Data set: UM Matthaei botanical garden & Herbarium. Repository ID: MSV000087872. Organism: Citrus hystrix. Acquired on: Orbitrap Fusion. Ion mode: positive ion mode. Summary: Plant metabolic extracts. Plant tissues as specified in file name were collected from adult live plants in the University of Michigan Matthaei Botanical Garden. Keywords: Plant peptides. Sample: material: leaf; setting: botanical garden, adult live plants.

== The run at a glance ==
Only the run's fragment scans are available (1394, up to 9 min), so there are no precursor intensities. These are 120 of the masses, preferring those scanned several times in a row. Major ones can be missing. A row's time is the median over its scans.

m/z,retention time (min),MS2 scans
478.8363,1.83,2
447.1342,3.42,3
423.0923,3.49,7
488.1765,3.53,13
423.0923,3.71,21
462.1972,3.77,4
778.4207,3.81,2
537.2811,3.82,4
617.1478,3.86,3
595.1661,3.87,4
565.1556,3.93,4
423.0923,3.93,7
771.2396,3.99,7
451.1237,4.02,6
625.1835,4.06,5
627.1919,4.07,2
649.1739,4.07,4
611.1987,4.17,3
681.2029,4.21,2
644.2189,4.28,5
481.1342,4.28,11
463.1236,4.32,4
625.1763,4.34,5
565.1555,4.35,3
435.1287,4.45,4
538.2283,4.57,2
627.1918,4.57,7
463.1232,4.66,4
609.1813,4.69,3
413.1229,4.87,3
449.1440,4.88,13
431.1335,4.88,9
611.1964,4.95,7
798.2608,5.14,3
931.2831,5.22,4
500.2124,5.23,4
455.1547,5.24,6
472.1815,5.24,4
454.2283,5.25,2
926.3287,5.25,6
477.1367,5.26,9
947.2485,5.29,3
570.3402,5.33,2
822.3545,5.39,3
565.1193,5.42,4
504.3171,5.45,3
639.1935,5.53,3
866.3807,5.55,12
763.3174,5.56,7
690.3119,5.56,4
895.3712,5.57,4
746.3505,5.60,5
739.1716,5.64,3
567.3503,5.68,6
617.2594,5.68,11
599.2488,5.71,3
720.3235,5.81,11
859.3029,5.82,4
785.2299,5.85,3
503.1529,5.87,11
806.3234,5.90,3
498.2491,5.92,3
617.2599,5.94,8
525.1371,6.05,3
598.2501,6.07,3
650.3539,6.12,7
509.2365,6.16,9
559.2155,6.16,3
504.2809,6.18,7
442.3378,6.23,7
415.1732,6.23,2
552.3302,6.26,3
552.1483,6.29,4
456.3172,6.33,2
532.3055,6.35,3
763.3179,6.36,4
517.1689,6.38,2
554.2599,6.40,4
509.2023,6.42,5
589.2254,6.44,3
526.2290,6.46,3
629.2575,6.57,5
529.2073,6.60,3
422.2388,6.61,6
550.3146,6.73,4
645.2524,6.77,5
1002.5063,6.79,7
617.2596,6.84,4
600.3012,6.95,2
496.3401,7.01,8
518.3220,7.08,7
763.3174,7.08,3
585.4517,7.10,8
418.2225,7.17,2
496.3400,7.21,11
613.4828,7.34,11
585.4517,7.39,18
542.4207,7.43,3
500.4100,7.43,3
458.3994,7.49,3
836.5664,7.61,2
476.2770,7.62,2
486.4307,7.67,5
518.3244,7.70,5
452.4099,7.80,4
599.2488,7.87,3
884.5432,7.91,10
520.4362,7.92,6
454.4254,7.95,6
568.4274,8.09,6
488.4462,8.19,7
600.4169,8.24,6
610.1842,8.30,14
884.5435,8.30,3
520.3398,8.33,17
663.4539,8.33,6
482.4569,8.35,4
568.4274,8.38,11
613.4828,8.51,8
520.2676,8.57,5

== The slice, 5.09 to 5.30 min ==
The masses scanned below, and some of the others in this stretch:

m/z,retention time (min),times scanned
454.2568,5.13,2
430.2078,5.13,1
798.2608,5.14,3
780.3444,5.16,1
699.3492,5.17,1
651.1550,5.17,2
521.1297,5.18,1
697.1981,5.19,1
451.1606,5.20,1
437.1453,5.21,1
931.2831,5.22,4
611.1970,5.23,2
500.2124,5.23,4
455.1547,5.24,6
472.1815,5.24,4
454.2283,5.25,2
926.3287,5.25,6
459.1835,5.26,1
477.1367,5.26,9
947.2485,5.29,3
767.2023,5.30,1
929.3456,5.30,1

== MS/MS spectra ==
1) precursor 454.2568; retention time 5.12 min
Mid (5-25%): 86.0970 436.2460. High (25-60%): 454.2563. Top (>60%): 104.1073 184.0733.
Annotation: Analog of LPC 10:0; mass difference +42.0106, +C2H2O. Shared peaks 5, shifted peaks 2. That gives C20H40NO8P ([M+H]+). Treat the relationship as a lead only.
Peak assignments: m/z 454.2563 C20H41NO8P+ (precursor) | m/z 436.2460 C20H39NO7P+ (H2O lost) | m/z 184.0733 C5H15NO4P+ | m/z 104.1073 C5H14NO+ | m/z 86.0970 C5H12N+

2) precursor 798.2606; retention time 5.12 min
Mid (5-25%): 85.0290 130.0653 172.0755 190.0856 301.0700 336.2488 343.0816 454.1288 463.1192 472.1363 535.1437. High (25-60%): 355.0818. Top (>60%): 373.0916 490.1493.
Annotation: Best ion formula, uncertain: C39H44NO17+.
Peak assignments: m/z 535.1437 C25H27O13+ | m/z 490.1493 C27H24NO8+ | m/z 454.1288 C27H20NO6+ | m/z 373.0916 C19H17O8+ | m/z 355.0818 C19H15O7+ | m/z 343.0816 C18H15O7+ | m/z 301.0700 C16H13O6+ | m/z 190.0856 C11H12NO2+ | m/z 172.0755 C11H10NO+ | m/z 130.0653 C9H8N+ | m/z 85.0290 C4H5O2+

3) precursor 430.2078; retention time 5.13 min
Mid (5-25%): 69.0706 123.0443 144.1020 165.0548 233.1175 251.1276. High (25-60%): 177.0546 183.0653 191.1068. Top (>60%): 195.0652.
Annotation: C20H32NO9+; most likely C20H28O9 as [M+NH4]+. No structure assigned. Likely class: Organooxygen compounds.
Peak assignments: m/z 251.1276 C14H19O4+ | m/z 233.1175 C14H17O3+ | m/z 195.0652 C10H11O4+ | m/z 191.1068 C12H15O2+ | m/z 183.0653 C9H11O4+ | m/z 177.0546 C10H9O3+ | m/z 165.0548 C9H9O3+ | m/z 123.0443 C7H7O2+ | m/z 69.0706 C5H9+

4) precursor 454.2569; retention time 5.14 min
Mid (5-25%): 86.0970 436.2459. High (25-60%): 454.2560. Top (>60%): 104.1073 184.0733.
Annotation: C20H41NO8P+; most likely C20H40NO8P as [M+H]+. No structure assigned. Likely class: Glycerophospholipids.
Peak assignments: m/z 454.2560 C20H41NO8P+ (precursor) | m/z 436.2459 C20H39NO7P+ (H2O lost) | m/z 184.0733 C5H15NO4P+ | m/z 104.1073 C5H14NO+ | m/z 86.0970 C5H12N+

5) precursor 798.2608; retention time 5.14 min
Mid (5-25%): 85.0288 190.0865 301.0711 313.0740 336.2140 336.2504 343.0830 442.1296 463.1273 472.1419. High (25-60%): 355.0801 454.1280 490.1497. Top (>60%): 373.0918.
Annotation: Best ion formula, uncertain: C39H44NO17+.
Peak assignments: m/z 490.1497 C27H24NO8+ | m/z 454.1280 C27H20NO6+ | m/z 442.1296 C26H20NO6+ | m/z 373.0918 C19H17O8+ | m/z 343.0830 C21H13NO4+• | m/z 301.0711 C16H13O6+ | m/z 190.0865 C11H12NO2+ | m/z 85.0288 C4H5O2+

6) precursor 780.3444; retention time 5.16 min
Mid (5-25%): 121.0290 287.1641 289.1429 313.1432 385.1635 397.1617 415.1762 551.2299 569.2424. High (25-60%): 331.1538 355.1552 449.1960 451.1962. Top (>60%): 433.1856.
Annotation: C38H54NO16+; most likely C38H50O16 as [M+NH4]+. No structure assigned. A better scan would help confirm this.
Peak assignments: m/z 451.1962 C23H31O9+ | m/z 449.1960 C27H29O6+ | m/z 433.1856 C23H29O8+ | m/z 415.1762 C23H27O7+ | m/z 355.1552 C21H23O5+ | m/z 331.1538 C19H23O5+ | m/z 313.1432 C19H21O4+ | m/z 289.1429 C17H21O4+ | m/z 287.1641 C18H23O3+ | m/z 121.0290 C7H5O2+

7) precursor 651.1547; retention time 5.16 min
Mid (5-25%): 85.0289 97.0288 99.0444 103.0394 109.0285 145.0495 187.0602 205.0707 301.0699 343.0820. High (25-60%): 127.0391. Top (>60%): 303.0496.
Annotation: The ion is C29H31O17+.
Peak assignments: m/z 343.0820 C18H15O7+ | m/z 303.0496 C15H11O7+ | m/z 205.0707 C8H13O6+ | m/z 187.0602 C8H11O5+ | m/z 145.0495 C6H9O4+ | m/z 127.0391 C6H7O3+ | m/z 109.0285 C6H5O2+ | m/z 103.0394 C4H7O3+ | m/z 99.0444 C5H7O2+ | m/z 97.0288 C5H5O2+ | m/z 85.0289 C4H5O2+

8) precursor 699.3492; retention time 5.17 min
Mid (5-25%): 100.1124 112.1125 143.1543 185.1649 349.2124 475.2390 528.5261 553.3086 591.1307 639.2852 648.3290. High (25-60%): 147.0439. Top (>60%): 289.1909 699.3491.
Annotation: Fragments with one fitting formula: 143.1543 C8H19N2+, 112.1125 C7H14N+, 100.1124 C6H14N+.

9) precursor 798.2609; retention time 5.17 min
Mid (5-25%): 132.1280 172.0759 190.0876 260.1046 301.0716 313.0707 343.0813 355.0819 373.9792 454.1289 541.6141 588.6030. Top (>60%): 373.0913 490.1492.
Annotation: Best ion formula, uncertain: C39H44NO17+.
Peak assignments: m/z 490.1492 C27H24NO8+ | m/z 454.1289 C27H20NO6+ | m/z 373.0913 C19H17O8+ | m/z 355.0819 C19H15O7+ | m/z 343.0813 C18H15O7+ | m/z 313.0707 C17H13O6+ | m/z 301.0716 C16H13O6+ | m/z 172.0759 C11H10NO+

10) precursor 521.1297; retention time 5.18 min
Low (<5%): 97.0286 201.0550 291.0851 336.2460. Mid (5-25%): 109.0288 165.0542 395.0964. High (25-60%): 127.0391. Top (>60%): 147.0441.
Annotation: C24H25O13+; most likely C24H24O13 as [M+H]+. No structure assigned. Likely class: Cinnamic acids and derivatives.
Peak assignments: m/z 395.0964 C18H19O10+ | m/z 201.0550 C12H9O3+ | m/z 165.0542 C9H9O3+ | m/z 147.0441 C9H7O2+ | m/z 127.0391 C6H7O3+ | m/z 109.0288 C6H5O2+ | m/z 97.0286 C5H5O2+

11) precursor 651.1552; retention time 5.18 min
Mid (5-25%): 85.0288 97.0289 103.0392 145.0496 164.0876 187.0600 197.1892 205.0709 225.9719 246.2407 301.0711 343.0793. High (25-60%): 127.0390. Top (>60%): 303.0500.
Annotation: The ion is C29H31O17+.
Peak assignments: m/z 303.0500 C15H11O7+ | m/z 301.0711 C16H13O6+ | m/z 205.0709 C8H13O6+ | m/z 187.0600 C8H11O5+ | m/z 145.0496 C6H9O4+ | m/z 127.0390 C6H7O3+ | m/z 103.0392 C4H7O3+ | m/z 97.0289 C5H5O2+ | m/z 85.0288 C4H5O2+

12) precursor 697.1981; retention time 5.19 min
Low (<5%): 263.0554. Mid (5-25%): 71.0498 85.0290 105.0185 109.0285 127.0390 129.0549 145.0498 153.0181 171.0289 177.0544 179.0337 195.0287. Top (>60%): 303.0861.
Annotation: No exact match. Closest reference: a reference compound, COc1cc(C2CC(=O)c3c(O)cc(OC4OC(COC(=O)CC(C)(O)CC(=O)O)C(O)C(O)C4OC4OC(C)C(O)C(O)C4O)cc3O2)ccc1O ([M+H]+ 755.2393), shifted by -58.0419 (-C3H6O). 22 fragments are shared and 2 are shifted. Likely C31H36O18, observed as [M+H]+. The link is tentative.
Peak assignments: m/z 303.0861 C16H15O6+ | m/z 195.0287 C9H7O5+ | m/z 179.0337 C9H7O4+ | m/z 177.0544 C10H9O3+ | m/z 171.0289 C7H7O5+ | m/z 153.0181 C7H5O4+ | m/z 145.0498 C6H9O4+ | m/z 129.0549 C6H9O3+ | m/z 127.0390 C6H7O3+ | m/z 109.0285 C6H5O2+ | m/z 105.0185 C3H5O4+ | m/z 85.0290 C4H5O2+ | m/z 71.0498 C4H7O+

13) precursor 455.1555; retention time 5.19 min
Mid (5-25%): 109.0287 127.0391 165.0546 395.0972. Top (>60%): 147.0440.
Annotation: The ion is C21H27O11+. Likely class: Cinnamic acids and derivatives.
Peak assignments: m/z 395.0972 C18H19O10+ (C3H8O lost) | m/z 165.0546 C9H9O3+ | m/z 147.0440 C9H7O2+ | m/z 127.0391 C6H7O3+ | m/z 109.0287 C6H5O2+

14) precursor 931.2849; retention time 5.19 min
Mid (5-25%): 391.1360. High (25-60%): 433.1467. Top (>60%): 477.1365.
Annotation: Best ion formula, uncertain: C44H51O22+. A better scan would help confirm this.

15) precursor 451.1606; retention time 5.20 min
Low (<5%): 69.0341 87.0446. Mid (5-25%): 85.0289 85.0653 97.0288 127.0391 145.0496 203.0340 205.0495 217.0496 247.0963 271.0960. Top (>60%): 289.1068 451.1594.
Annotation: The ion is C22H27O10+.
Peak assignments: m/z 451.1594 C22H27O10+ (precursor) | m/z 289.1068 C16H17O5+ | m/z 271.0960 C16H15O4+ | m/z 247.0963 C14H15O4+ | m/z 217.0496 C12H9O4+ | m/z 205.0495 C11H9O4+ | m/z 203.0340 C11H7O4+ | m/z 145.0496 C6H9O4+ | m/z 127.0391 C6H7O3+ | m/z 97.0288 C5H5O2+ | m/z 87.0446 C4H7O2+ | m/z 85.0653 C5H9O+ | m/z 85.0289 C4H5O2+ | m/z 69.0341 C4H5O+

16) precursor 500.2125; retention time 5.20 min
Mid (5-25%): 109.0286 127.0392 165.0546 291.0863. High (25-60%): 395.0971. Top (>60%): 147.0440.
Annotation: C23H34NO11+; most likely C23H30O11 as [M+NH4]+. No structure assigned.
Peak assignments: m/z 291.0863 C15H15O6+ | m/z 165.0546 C9H9O3+ | m/z 147.0440 C9H7O2+ | m/z 127.0392 C6H7O3+ | m/z 109.0286 C6H5O2+

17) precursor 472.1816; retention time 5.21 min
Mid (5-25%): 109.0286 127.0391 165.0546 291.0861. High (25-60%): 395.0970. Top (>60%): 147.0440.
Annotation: C21H30NO11+; most likely C21H26O11 as [M+NH4]+. No structure assigned. Likely class: Cinnamic acids and derivatives.
Peak assignments: m/z 395.0970 C18H19O10+ | m/z 291.0861 C15H15O6+ | m/z 165.0546 C9H9O3+ | m/z 147.0440 C9H7O2+ | m/z 127.0391 C6H7O3+ | m/z 109.0286 C6H5O2+

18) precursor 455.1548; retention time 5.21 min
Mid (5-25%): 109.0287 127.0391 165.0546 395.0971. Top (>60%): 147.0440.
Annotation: Elutes with scan 17, and the two masses fit one molecule, C21H26O11, as [M+NH4]+ there and [M+H]+ here. So this ion is probably C21H27O11+.
Peak assignments: m/z 395.0971 C18H19O10+ (C3H8O lost) | m/z 165.0546 C9H9O3+ | m/z 147.0440 C9H7O2+ | m/z 127.0391 C6H7O3+ | m/z 109.0287 C6H5O2+

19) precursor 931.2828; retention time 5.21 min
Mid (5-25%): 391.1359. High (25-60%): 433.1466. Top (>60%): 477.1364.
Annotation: Comes out with scan 17, and together they fit one molecule, C21H26O11, as [M+NH4]+ there and [2M+Na]+ here. Going by this scan only: Best ion formula, uncertain: C44H51O22+. A better scan would help confirm this.

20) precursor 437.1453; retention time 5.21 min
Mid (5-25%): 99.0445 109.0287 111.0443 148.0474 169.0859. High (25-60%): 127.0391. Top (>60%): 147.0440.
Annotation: Ranked ion formulas (unconfirmed): C21H25O10+, score 0.53; C22H21N4O6+, score 0.10. Assuming C21H25O10+: peaks explained: 169.0859 C9H13O3+, 147.0440 C9H7O2+, 127.0391 C6H7O3+, 111.0443 C6H7O2+, 109.0287 C6H5O2+, 99.0445 C5H7O2+.

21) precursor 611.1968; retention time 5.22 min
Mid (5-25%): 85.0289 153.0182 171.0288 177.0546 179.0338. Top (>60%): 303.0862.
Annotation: Tentatively Hesperidin, COc1ccc(C2CC(=O)c3c(O)cc(OC4OC(COC5OC(C)C(O)C(O)C5O)C(O)C(O)C4O)cc3O2)cc1O or a related isomer (C28H34O15, [M+H]+). Likely class: Flavonoids.
Peak assignments: m/z 303.0862 C16H15O6+ | m/z 179.0338 C9H7O4+ | m/z 177.0546 C10H9O3+ | m/z 171.0288 C7H7O5+ | m/z 153.0182 C7H5O4+ | m/z 85.0289 C4H5O2+

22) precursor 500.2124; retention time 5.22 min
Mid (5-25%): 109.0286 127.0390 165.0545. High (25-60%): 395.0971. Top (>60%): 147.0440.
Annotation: C23H34NO11+; most likely C23H30O11 as [M+NH4]+. No structure assigned.
Peak assignments: m/z 165.0545 C9H9O3+ | m/z 147.0440 C9H7O2+ | m/z 127.0390 C6H7O3+ | m/z 109.0286 C6H5O2+

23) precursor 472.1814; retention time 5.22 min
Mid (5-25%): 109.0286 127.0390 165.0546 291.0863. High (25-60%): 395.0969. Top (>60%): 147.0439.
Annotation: C21H30NO11+; most likely C21H26O11 as [M+NH4]+. No structure assigned. Likely class: Cinnamic acids and derivatives.
Peak assignments: m/z 395.0969 C18H19O10+ | m/z 291.0863 C15H15O6+ | m/z 165.0546 C9H9O3+ | m/z 147.0439 C9H7O2+ | m/z 127.0390 C6H7O3+ | m/z 109.0286 C6H5O2+

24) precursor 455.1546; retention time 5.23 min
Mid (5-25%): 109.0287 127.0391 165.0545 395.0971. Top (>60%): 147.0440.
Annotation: Appears at about the same time as scan 17, and together they fit one molecule, C21H26O11, as [M+NH4]+ there and [M+H]+ here. So this ion is probably C21H27O11+.
Peak assignments: m/z 395.0971 C18H19O10+ (C3H8O lost) | m/z 165.0545 C9H9O3+ | m/z 147.0440 C9H7O2+ | m/z 127.0391 C6H7O3+ | m/z 109.0287 C6H5O2+

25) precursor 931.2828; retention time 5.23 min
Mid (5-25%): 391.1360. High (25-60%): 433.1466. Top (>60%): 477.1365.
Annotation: Elutes with scan 17, and together they fit one molecule, C21H26O11, as [M+NH4]+ there and [2M+Na]+ here. From this scan alone: Best ion formula, uncertain: C44H51O22+. A better scan would help confirm this.

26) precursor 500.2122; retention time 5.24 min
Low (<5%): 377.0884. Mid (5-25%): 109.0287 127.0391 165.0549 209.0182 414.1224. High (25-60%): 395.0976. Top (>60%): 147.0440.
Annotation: C23H34NO11+; most likely C23H30O11 as [M+NH4]+. No structure assigned. A better scan would help confirm this.
Peak assignments: m/z 165.0549 C9H9O3+ | m/z 147.0440 C9H7O2+ | m/z 127.0391 C6H7O3+ | m/z 109.0287 C6H5O2+

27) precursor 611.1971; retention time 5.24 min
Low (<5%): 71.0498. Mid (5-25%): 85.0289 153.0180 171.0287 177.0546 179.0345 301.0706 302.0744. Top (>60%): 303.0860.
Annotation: Tentatively Hesperidin, COc1ccc(C2CC(=O)c3c(O)cc(OC4OC(COC5OC(C)C(O)C(O)C5O)C(O)C(O)C4O)cc3O2)cc1O or a related isomer (C28H34O15, [M+H]+). Likely class: Flavonoids.
Peak assignments: m/z 303.0860 C16H15O6+ | m/z 301.0706 C16H13O6+ | m/z 179.0345 C9H7O4+ | m/z 177.0546 C10H9O3+ | m/z 171.0287 C7H7O5+ | m/z 153.0180 C7H5O4+ | m/z 85.0289 C4H5O2+ | m/z 71.0498 C4H7O+

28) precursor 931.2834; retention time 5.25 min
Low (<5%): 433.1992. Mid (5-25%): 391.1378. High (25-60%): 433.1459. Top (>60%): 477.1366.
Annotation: Elutes with scan 17, and the two masses fit one molecule, C21H26O11, as [M+NH4]+ there and [2M+Na]+ here. Going by this scan only: Best ion formula, uncertain: C44H51O22+. A better scan would help confirm this.

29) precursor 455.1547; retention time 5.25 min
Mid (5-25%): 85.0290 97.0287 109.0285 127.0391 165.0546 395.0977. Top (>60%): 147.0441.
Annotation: Appears at about the same time as scan 17, and together they fit one molecule, C21H26O11, as [M+NH4]+ there and [M+H]+ here. That would make the ion C21H27O11+.
Peak assignments: m/z 395.0977 C18H19O10+ (C3H8O lost) | m/z 165.0546 C9H9O3+ | m/z 147.0441 C9H7O2+ | m/z 127.0391 C6H7O3+ | m/z 109.0285 C6H5O2+ | m/z 97.0287 C5H5O2+ | m/z 85.0290 C4H5O2+

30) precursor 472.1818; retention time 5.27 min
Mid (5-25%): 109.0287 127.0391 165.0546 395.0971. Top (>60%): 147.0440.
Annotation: C21H30NO11+; most likely C21H26O11 as [M+NH4]+. No structure assigned. Likely class: Cinnamic acids and derivatives.
Peak assignments: m/z 395.0971 C18H19O10+ | m/z 165.0546 C9H9O3+ | m/z 147.0440 C9H7O2+ | m/z 127.0391 C6H7O3+ | m/z 109.0287 C6H5O2+

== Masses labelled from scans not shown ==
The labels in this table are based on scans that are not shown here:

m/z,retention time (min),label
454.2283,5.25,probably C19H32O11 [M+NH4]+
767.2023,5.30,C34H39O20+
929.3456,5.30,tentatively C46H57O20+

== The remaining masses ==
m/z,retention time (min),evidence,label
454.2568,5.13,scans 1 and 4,probably C20H40NO8P [M+H]+
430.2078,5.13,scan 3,probably C20H28O9 [M+NH4]+
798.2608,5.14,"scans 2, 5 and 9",tentatively C39H44NO17+
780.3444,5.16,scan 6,probably C38H50O16 [M+NH4]+
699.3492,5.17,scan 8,unassigned
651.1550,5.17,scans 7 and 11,C29H31O17+
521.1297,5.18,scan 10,probably C24H24O13 [M+H]+
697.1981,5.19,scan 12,probably C31H36O18 [M+H]+
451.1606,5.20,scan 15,C22H27O10+
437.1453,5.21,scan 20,unassigned
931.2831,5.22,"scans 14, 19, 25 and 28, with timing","tentatively C44H51O22+, though it may just be [2M+Na]+ of the molecule that gives 455.1547 (C21H26O11)"
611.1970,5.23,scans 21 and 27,"tentatively Hesperidin or an isomer, C28H34O15 [M+H]+"
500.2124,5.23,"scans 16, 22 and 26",probably C23H30O11 [M+NH4]+
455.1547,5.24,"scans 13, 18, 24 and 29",probably C21H26O11 [M+H]+
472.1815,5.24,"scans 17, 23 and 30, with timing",probably [M+NH4]+ of the molecule that gives 455.1547 (C21H26O11)
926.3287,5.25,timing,probably [2M+NH4]+ of the molecule that gives 455.1547 (C21H26O11)
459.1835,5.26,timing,probably [M+Na]+ of the molecule that gives 454.2283 (C19H32O11)
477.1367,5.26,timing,probably [M+Na]+ of the molecule that gives 455.1547 (C21H26O11)
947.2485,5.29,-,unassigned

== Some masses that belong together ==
- At 5.24 min, 4 masses probably come from one molecule, C21H26O11: 455.1547 [M+H]+, 477.1367 [M+Na]+, 472.1815 [M+NH4]+ and 926.3287 [2M+NH4]+.
- At 5.25 min, 2 masses probably come from one molecule, C19H32O11: 454.2283 [M+NH4]+ and 459.1835 [M+Na]+.